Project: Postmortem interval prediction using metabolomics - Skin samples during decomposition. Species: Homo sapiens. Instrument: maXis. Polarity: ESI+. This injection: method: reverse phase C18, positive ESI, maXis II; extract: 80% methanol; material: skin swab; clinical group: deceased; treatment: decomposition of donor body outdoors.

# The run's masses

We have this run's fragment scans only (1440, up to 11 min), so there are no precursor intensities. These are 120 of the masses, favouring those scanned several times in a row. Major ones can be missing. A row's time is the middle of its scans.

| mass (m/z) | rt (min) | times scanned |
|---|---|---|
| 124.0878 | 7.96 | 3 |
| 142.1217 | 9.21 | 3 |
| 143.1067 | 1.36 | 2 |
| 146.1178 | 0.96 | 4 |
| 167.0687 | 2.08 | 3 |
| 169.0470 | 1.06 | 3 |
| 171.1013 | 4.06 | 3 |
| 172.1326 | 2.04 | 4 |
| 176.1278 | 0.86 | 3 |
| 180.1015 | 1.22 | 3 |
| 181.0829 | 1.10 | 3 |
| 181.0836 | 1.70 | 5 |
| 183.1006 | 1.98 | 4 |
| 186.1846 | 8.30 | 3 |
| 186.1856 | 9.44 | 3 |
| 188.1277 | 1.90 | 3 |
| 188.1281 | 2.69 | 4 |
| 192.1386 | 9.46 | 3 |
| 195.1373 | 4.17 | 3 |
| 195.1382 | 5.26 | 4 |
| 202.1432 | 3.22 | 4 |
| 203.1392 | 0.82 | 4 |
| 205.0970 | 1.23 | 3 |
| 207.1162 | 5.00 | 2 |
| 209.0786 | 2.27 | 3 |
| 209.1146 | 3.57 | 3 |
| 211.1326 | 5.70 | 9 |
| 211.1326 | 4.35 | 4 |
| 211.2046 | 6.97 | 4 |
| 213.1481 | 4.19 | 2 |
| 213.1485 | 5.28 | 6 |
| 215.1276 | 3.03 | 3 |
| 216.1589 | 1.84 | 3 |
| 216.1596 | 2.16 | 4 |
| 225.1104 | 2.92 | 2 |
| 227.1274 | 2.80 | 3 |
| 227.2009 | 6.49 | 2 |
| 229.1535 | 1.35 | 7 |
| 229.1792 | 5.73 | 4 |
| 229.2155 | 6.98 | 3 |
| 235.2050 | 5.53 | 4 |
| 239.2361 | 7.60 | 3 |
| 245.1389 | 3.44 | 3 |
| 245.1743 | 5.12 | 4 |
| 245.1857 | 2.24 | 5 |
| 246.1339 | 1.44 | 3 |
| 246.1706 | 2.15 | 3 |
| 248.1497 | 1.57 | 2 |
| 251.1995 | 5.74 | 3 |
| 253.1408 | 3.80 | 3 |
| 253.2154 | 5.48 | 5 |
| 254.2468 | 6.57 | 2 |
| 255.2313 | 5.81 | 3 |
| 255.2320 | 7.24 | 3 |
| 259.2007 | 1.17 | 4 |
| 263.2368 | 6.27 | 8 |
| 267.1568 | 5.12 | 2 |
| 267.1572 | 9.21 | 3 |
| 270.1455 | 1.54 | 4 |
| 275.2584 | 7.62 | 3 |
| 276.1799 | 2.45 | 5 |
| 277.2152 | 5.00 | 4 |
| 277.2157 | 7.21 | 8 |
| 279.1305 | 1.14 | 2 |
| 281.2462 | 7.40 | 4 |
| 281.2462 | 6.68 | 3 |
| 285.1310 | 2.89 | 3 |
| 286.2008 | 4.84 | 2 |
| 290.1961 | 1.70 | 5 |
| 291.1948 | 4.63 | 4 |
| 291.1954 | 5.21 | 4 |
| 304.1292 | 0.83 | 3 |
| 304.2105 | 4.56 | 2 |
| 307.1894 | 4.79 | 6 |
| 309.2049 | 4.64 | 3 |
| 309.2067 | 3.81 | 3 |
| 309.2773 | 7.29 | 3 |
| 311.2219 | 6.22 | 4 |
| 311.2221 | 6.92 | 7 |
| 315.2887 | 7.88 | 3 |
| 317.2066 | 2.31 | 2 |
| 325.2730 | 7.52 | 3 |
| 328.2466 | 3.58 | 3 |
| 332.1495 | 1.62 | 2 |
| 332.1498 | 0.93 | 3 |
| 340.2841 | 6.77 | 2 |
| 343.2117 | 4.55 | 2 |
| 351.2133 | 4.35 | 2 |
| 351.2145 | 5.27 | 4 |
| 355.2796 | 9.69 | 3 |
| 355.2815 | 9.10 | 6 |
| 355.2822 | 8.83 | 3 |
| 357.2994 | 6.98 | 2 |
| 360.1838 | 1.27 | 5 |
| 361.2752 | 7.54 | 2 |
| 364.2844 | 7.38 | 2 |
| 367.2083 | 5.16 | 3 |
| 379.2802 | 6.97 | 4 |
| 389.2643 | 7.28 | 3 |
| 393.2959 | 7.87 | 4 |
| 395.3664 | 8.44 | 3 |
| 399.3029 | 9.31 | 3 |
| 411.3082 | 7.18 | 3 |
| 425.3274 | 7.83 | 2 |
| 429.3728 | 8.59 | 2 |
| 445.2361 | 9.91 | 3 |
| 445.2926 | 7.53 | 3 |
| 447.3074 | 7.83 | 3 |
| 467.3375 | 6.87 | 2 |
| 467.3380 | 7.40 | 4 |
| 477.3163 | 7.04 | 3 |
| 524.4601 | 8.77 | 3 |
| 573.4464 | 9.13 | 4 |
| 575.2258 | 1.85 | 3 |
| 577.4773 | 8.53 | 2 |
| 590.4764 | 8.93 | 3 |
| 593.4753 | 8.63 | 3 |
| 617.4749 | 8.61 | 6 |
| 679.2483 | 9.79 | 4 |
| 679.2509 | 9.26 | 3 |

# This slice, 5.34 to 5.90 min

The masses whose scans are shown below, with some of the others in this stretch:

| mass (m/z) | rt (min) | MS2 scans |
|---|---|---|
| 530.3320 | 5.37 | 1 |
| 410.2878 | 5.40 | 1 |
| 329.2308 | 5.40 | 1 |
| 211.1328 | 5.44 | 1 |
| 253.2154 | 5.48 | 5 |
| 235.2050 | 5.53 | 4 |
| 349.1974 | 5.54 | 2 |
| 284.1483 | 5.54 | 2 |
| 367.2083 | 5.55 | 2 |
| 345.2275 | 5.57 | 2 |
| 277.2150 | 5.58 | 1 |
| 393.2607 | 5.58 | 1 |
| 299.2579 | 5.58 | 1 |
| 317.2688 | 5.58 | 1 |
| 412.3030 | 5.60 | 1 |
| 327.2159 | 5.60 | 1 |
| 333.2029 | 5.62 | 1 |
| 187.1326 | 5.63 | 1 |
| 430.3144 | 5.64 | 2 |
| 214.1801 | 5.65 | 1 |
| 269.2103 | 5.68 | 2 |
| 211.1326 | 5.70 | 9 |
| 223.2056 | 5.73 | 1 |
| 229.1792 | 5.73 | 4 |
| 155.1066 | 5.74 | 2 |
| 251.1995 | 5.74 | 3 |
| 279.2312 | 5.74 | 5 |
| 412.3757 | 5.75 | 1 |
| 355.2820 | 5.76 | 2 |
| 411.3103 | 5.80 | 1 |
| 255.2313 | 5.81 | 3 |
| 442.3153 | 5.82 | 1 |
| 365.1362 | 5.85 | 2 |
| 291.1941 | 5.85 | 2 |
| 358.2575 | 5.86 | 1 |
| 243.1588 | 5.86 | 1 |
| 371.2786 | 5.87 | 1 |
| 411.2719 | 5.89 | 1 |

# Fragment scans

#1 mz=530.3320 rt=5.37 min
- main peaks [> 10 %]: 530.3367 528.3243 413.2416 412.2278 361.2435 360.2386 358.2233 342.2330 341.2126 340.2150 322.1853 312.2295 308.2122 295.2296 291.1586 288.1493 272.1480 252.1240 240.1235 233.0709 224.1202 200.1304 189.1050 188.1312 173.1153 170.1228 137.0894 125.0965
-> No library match. No formula scored well.

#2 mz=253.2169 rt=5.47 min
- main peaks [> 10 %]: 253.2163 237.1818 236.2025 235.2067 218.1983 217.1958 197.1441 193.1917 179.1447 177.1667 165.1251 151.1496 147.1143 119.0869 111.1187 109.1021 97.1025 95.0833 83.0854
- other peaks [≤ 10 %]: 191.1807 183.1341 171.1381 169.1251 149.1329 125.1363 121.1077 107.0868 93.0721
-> Composition C16H29O2+; not identified further.
Fragment ions:
  253.2163 C16H29O2+ (precursor)
  235.2067 C16H27O+ (H2O lost)
  217.1958 C16H25+ (2 H2O lost)
  191.1807 C14H23+ (C2H6O2 lost)
  179.1447 C12H19O+ (C4H10O lost)
  171.1381 C10H19O2+ (C6H10 lost)
  151.1496 C11H19+ (C5H10O2 lost)
  149.1329 C11H17+ (C5H12O2 lost)
  119.0869 C9H11+
  109.1021 C8H13+ (C8H16O2 lost)
  107.0868 C8H11+ (C8H18O2 lost)
  97.1025 C7H13+ (C9H16O2 lost)
  83.0854 C6H11+ (C10H18O2 lost)

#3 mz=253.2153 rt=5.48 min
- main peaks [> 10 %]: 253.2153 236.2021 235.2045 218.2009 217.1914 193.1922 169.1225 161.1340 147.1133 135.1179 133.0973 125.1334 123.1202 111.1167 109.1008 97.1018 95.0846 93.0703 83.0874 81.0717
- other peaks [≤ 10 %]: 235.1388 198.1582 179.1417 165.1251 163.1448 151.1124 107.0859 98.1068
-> Composition C16H29O2+; not identified further.
Fragment ions:
  253.2153 C16H29O2+ (precursor)
  235.2045 C16H27O+ (H2O lost)
  179.1417 C12H19O+ (C4H10O lost)
  169.1225 C10H17O2+ (C6H12 lost)
  151.1124 C10H15O+ (C6H14O lost)
  135.1179 C10H15+ (C6H14O2 lost)
  125.1334 C9H17+ (C7H12O2 lost)
  111.1167 C8H15+ (C8H14O2 lost)
  109.1008 C8H13+ (C8H16O2 lost)
  107.0859 C8H11+ (C8H18O2 lost)
  97.1018 C7H13+ (C9H16O2 lost)
  95.0846 C7H11+ (C9H18O2 lost)
  93.0703 C7H9+ (C9H20O2 lost)

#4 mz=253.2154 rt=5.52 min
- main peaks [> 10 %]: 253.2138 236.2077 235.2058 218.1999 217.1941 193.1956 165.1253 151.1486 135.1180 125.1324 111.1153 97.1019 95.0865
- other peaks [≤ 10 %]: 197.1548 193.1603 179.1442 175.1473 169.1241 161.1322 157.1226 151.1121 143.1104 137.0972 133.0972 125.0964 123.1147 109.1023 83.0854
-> Composition C16H29O2+; not identified further.
Fragment ions:
  253.2138 C16H29O2+ (precursor)
  235.2058 C16H27O+ (H2O lost)
  217.1941 C16H25+ (2 H2O lost)
  197.1548 C12H21O2+ (C4H8 lost)
  193.1956 C14H25+ (C2H4O2 lost)
  193.1603 C13H21O+ (C3H8O lost)
  179.1442 C12H19O+ (C4H10O lost)
  175.1473 C13H19+
  169.1241 C10H17O2+ (C6H12 lost)
  157.1226 C9H17O2+ (C7H12 lost)
  151.1486 C11H19+ (C5H10O2 lost)
  151.1121 C10H15O+ (C6H14O lost)
  137.0972 C9H13O+ (C7H16O lost)
  135.1180 C10H15+ (C6H14O2 lost)
  125.1324 C9H17+ (C7H12O2 lost)
  125.0964 C8H13O+ (C8H16O lost)
  111.1153 C8H15+ (C8H14O2 lost)
  109.1023 C8H13+ (C8H16O2 lost)
  97.1019 C7H13+ (C9H16O2 lost)
  95.0865 C7H11+ (C9H18O2 lost)
  83.0854 C6H11+ (C10H18O2 lost)

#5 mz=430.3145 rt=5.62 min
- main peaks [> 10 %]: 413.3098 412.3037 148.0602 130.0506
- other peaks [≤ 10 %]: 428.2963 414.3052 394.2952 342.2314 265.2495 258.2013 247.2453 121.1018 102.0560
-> Ion C23H44NO6+, likely [M+H]+ of C23H43NO6; structure open. Class: Carboxylic acids and derivatives.
Fragment ions:
  412.3037 C23H42NO5+ (H2O lost)
  148.0602 C5H10NO4+
  130.0506 C5H8NO3+
  102.0560 C4H8NO2+

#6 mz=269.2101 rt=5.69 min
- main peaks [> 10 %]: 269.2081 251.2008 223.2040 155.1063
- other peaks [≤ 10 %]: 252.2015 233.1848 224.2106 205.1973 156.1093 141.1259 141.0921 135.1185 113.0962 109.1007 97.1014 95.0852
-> Composition C16H29O3+; not identified further.
Fragment ions:
  269.2081 C16H29O3+ (precursor)
  251.2008 C16H27O2+ (H2O lost)
  223.2040 C15H27O+ (CH2O2 lost)
  155.1063 C9H15O2+ (C7H14O lost)
  141.1259 C9H17O+ (C7H12O2 lost)
  141.0921 C8H13O2+ (C8H16O lost)
  113.0962 C7H13O+ (C9H16O2 lost)
  109.1007 C8H13+ (C8H16O3 lost)
  95.0852 C7H11+ (C9H18O3 lost)

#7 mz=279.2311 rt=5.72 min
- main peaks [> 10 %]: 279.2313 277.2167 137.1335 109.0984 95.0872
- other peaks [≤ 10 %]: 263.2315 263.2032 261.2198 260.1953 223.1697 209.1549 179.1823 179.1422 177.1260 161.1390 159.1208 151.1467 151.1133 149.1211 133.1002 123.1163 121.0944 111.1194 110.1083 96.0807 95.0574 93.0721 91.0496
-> Composition C18H31O2+; not identified further.
Fragment ions:
  279.2313 C18H31O2+ (precursor)
  263.2032 C17H27O2+ (CH4 lost)
  261.2198 C18H29O+ (H2O lost)
  223.1697 C14H23O2+ (C4H8 lost)
  209.1549 C13H21O2+ (C5H10 lost)
  179.1422 C12H19O+ (C6H12O lost)
  177.1260 C12H17O+ (C6H14O lost)
  151.1467 C11H19+ (C7H12O2 lost)
  151.1133 C10H15O+ (C8H16O lost)
  137.1335 C10H17+ (C8H14O2 lost)
  133.1002 C10H13+ (C8H18O2 lost)
  123.1163 C9H15+ (C9H16O2 lost)
  95.0872 C7H11+ (C11H20O2 lost)

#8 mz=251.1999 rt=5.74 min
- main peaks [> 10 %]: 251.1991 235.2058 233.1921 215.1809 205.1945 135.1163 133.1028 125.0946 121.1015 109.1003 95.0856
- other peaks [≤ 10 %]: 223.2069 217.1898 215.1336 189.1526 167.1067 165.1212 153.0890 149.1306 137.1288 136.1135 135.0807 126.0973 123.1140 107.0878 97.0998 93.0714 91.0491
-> Composition C16H27O2+; not identified further.
Fragment ions:
  251.1991 C16H27O2+ (precursor)
  233.1921 C16H25O+ (H2O lost)
  223.2069 C15H27O+ (CO lost)
  215.1809 C16H23+ (2 H2O lost)
  205.1945 C15H25+ (CH2O2 lost)
  167.1067 C10H15O2+ (C6H12 lost)
  135.1163 C10H15+ (C6H12O2 lost)
  135.0807 C9H11O+ (C7H16O lost)
  133.1028 C10H13+ (C6H14O2 lost)
  125.0946 C8H13O+ (C8H14O lost)
  121.1015 C9H13+ (C7H14O2 lost)
  109.1003 C8H13+ (C8H14O2 lost)
  97.0998 C7H13+ (C9H14O2 lost)
  95.0856 C7H11+ (C9H16O2 lost)
  93.0714 C7H9+ (C9H18O2 lost)

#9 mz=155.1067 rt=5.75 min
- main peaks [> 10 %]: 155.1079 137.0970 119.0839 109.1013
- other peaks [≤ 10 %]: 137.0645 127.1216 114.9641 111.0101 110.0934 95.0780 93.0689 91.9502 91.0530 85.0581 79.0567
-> Ion C9H15O2+, likely [M+H]+ of C9H14O2; structure open.
Fragment ions:
  155.1079 C9H15O2+ (precursor)
  137.0970 C9H13O+ (H2O lost)
  119.0839 C9H11+ (2 H2O lost)
  109.1013 C8H13+ (CH2O2 lost)
  93.0689 C7H9+ (C2H6O2 lost)
  91.0530 C7H7+
Candidates for C9H14O2 [M+H]+, with the chance of each:
  4-methyl-2-propan-2-yl-2,3-dihydropyran-6-one, CC1=CC(=O)OC(C(C)C)C1 0.10
  2-nonen-4-olide, CCCCCC1C=CC(=O)O1 0.10
  2-butan-2-yl-2,3-dihydropyran-6-one, CCC(C)C1CC=CC(=O)O1 0.04
  2-butyl-3-methyl-2H-furan-5-one, CCCCC1OC(=O)C=C1C 0.03
  2-(3-methylcyclohexen-1-yl)acetic acid, CC1C=C(CC(=O)O)CCC1 0.03
  other 0.70

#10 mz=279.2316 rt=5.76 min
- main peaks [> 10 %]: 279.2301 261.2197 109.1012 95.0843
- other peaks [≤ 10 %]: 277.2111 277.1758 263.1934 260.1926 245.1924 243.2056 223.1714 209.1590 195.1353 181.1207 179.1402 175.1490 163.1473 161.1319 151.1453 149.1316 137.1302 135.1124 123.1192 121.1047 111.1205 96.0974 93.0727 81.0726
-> Composition C18H31O2+; not identified further.
Fragment ions:
  279.2301 C18H31O2+ (precursor)
  261.2197 C18H29O+ (H2O lost)
  245.1924 C17H25O+
  223.1714 C14H23O2+ (C4H8 lost)
  181.1207 C11H17O2+ (C7H14 lost)
  175.1490 C13H19+ (C5H12O2 lost)
  163.1473 C12H19+ (C6H12O2 lost)
  161.1319 C12H17+ (C6H14O2 lost)
  149.1316 C11H17+ (C7H14O2 lost)
  109.1012 C8H13+ (C10H18O2 lost)
  95.0843 C7H11+ (C11H20O2 lost)

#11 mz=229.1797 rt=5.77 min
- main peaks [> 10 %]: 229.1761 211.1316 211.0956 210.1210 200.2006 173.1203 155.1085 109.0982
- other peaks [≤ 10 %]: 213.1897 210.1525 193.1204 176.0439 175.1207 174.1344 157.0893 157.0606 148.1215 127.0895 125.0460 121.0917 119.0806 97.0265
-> Composition C13H25O3+; not identified further. A better scan would help confirm this. Some main peaks are unassigned, so the spectrum may be mixed.

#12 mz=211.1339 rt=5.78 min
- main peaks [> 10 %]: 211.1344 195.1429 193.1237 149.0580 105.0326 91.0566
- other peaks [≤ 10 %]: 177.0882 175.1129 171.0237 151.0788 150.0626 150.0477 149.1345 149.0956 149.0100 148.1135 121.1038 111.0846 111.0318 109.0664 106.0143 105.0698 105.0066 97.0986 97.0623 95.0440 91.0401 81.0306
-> Ion C12H19O3+, likely [M+H]+ of C12H18O3; structure open. A better scan would help confirm this.
Fragment ions:
  211.1344 C12H19O3+ (precursor)
  193.1237 C12H17O2+ (H2O lost)
  175.1129 C12H15O+ (2 H2O lost)
  149.0956 C10H13O+ (C2H6O2 lost)
  149.0580 C9H9O2+
  109.0664 C7H9O+ (C5H10O2 lost)
  105.0326 C7H5O+
  91.0401 C3H7O3+ (C9H12 lost)

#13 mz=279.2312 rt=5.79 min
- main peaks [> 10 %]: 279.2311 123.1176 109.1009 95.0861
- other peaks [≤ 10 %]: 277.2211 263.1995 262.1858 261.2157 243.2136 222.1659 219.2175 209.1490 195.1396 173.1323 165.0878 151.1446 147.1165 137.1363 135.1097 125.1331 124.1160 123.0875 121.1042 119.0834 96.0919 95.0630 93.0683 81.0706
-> Composition C18H31O2+; not identified further. Class: Fatty Acyls.
Fragment ions:
  279.2311 C18H31O2+ (precursor)
  263.1995 C17H27O2+ (CH4 lost)
  243.2136 C18H27+ (2 H2O lost)
  195.1396 C12H19O2+ (C6H12 lost)
  147.1165 C11H15+ (C7H16O2 lost)
  125.1331 C9H17+ (C9H14O2 lost)
  123.1176 C9H15+ (C9H16O2 lost)
  109.1009 C8H13+ (C10H18O2 lost)
  95.0861 C7H11+ (C11H20O2 lost)
  93.0683 C7H9+ (C11H22O2 lost)
  81.0706 C6H9+ (C12H22O2 lost)

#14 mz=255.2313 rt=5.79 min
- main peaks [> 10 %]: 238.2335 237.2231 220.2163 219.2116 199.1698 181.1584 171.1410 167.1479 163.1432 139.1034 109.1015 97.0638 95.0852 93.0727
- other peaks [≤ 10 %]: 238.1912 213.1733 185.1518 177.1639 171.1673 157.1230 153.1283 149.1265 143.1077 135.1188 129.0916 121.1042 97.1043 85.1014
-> Composition C16H31O2+; not identified further.
Fragment ions:
  237.2231 C16H29O+ (H2O lost)
  219.2116 C16H27+ (2 H2O lost)
  199.1698 C12H23O2+ (C4H8 lost)
  185.1518 C11H21O2+ (C5H10 lost)
  181.1584 C12H21O+ (C4H10O lost)
  177.1639 C13H21+
  157.1230 C9H17O2+ (C7H14 lost)
  153.1283 C10H17O+ (C6H14O lost)
  143.1077 C8H15O2+ (C8H16 lost)
  129.0916 C7H13O2+ (C9H18 lost)
  109.1015 C8H13+ (C8H18O2 lost)
  97.0638 C6H9O+ (C10H22O lost)
  95.0852 C7H11+ (C9H20O2 lost)
  85.1014 C6H13+ (C10H18O2 lost)

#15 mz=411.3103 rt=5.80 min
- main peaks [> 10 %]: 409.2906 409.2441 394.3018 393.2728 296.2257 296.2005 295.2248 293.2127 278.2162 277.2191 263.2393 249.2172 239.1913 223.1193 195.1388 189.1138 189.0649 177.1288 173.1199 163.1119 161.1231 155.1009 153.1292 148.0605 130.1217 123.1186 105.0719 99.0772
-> Ion formula probably C24H43O5+.

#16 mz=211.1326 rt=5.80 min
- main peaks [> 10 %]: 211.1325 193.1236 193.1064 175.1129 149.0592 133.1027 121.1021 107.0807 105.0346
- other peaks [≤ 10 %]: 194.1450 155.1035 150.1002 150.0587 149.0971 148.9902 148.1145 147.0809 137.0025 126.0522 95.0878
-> Ion formula probably C12H19O3+.
Fragment ions:
  211.1325 C12H19O3+ (precursor)
  193.1236 C12H17O2+ (H2O lost)
  175.1129 C12H15O+ (2 H2O lost)
  149.0971 C10H13O+ (C2H6O2 lost)
  149.0592 C9H9O2+
  147.0809 C10H11O+
  133.1027 C10H13+ (C2H6O3 lost)
  121.1021 C9H13+ (C3H6O3 lost)
  105.0346 C7H5O+

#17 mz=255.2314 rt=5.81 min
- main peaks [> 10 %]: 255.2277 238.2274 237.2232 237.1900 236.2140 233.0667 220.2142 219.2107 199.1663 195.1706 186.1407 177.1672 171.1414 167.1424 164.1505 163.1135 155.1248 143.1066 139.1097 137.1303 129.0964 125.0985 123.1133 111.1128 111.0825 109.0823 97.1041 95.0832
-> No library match. Formula candidates: C16H31O2+, score 0.67. Under C16H31O2+: assigned product ions: 237.2232 C16H29O+, 219.2107 C16H27+, 167.1424 C11H19O+, 143.1066 C8H15O2+. Precursor loses H2O to 237.2232, 2 H2O to 219.2107.

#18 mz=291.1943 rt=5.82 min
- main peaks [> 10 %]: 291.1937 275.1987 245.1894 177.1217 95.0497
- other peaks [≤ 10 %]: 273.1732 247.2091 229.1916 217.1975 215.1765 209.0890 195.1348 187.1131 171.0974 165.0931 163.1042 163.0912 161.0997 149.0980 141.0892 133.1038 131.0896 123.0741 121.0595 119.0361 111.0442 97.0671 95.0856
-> Ion formula probably C18H27O3+.

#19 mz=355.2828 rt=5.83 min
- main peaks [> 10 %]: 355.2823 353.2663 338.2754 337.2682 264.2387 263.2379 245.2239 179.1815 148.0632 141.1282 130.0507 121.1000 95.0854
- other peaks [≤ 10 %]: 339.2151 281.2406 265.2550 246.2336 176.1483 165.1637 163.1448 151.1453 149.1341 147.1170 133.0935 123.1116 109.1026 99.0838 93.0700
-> Composition C21H39O4+; not identified further.
Fragment ions:
  355.2823 C21H39O4+ (precursor)
  265.2550 C18H33O+ (C3H6O3 lost)
  263.2379 C18H31O+ (C3H8O3 lost)
  245.2239 C18H29+
  179.1815 C13H23+ (C8H16O4 lost)
  165.1637 C12H21+ (C9H18O4 lost)
  149.1341 C11H17+
  147.1170 C11H15+
  141.1282 C9H17O+
  121.1000 C9H13+
  109.1026 C8H13+
  95.0854 C7H11+
  93.0700 C7H9+

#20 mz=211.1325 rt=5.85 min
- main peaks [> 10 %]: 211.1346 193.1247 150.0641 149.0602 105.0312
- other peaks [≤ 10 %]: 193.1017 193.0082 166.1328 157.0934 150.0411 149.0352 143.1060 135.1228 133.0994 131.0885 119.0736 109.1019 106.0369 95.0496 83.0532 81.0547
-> Ion C12H19O3+, likely [M+H]+ of C12H18O3; structure open. A better scan would help confirm this.
Fragment ions:
  211.1346 C12H19O3+ (precursor)
  149.0602 C9H9O2+
  109.1019 C8H13+ (C4H6O3 lost)
  95.0496 C6H7O+ (C6H12O2 lost)

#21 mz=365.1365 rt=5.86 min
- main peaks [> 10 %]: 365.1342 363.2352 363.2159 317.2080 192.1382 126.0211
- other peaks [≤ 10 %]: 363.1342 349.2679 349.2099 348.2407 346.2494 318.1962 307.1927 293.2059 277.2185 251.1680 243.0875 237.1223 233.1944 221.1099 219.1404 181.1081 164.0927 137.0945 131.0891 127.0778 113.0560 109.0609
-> Ion formula probably C20H22NaO5+. This ion alone may not settle the call.

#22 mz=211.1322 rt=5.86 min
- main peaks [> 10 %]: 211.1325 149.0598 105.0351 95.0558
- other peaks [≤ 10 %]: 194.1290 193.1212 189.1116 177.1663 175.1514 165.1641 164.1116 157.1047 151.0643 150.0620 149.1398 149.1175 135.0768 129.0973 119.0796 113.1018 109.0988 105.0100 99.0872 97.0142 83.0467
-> Ion formula probably C12H19O3+.
Fragment ions:
  211.1325 C12H19O3+ (precursor)
  149.0598 C9H9O2+
  105.0351 C7H5O+

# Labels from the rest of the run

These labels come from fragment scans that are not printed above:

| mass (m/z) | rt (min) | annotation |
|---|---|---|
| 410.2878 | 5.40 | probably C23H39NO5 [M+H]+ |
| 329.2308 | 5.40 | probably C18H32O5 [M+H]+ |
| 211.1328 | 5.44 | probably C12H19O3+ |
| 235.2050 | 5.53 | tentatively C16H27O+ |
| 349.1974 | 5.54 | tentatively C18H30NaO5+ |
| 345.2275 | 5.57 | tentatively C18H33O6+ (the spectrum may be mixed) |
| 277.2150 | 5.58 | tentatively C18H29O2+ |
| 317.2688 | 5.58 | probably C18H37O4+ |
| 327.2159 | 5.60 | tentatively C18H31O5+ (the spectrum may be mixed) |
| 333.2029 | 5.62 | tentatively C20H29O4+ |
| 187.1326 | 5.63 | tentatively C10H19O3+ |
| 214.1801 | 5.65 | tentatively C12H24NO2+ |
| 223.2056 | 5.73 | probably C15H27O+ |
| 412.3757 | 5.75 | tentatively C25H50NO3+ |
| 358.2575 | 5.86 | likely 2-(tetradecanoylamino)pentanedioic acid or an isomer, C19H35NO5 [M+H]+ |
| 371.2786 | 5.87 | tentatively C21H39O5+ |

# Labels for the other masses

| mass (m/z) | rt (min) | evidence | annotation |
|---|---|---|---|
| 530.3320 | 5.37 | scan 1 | unassigned |
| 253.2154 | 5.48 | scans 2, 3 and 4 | C16H29O2+ |
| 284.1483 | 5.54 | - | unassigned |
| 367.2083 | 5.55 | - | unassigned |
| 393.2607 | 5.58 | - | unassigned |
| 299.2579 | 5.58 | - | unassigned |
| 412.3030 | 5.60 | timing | probably [M+H-H2O]+ of the molecule that gives 430.3144 (C23H43NO6) |
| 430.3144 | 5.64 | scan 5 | probably C23H43NO6 [M+H]+ |
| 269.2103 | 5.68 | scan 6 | C16H29O3+ |
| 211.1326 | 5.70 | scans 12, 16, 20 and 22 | probably C12H18O3 [M+H]+ |
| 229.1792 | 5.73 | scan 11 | probably C13H25O3+ (the spectrum may be mixed) |
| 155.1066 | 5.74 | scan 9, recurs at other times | probably C9H14O2 [M+H]+ (perhaps background, or a peak's tail) |
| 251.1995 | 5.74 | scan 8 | C16H27O2+ |
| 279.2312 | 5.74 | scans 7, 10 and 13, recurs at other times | C18H31O2+ (perhaps background, or a peak's tail) |
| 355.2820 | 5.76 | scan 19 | C21H39O4+ |
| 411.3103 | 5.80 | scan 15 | tentatively C24H43O5+ |
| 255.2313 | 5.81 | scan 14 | C16H31O2+ |
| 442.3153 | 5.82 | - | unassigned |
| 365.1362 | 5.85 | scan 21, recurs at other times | tentatively C20H22NaO5+ (perhaps background, or a peak's tail) |
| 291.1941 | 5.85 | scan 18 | tentatively C18H27O3+ |
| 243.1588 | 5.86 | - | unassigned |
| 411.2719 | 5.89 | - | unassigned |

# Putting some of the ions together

- At 5.64 min, 2 masses probably come from one molecule, C23H43NO6: 430.3144 [M+H]+ and 412.3030 [M+H-H2O]+.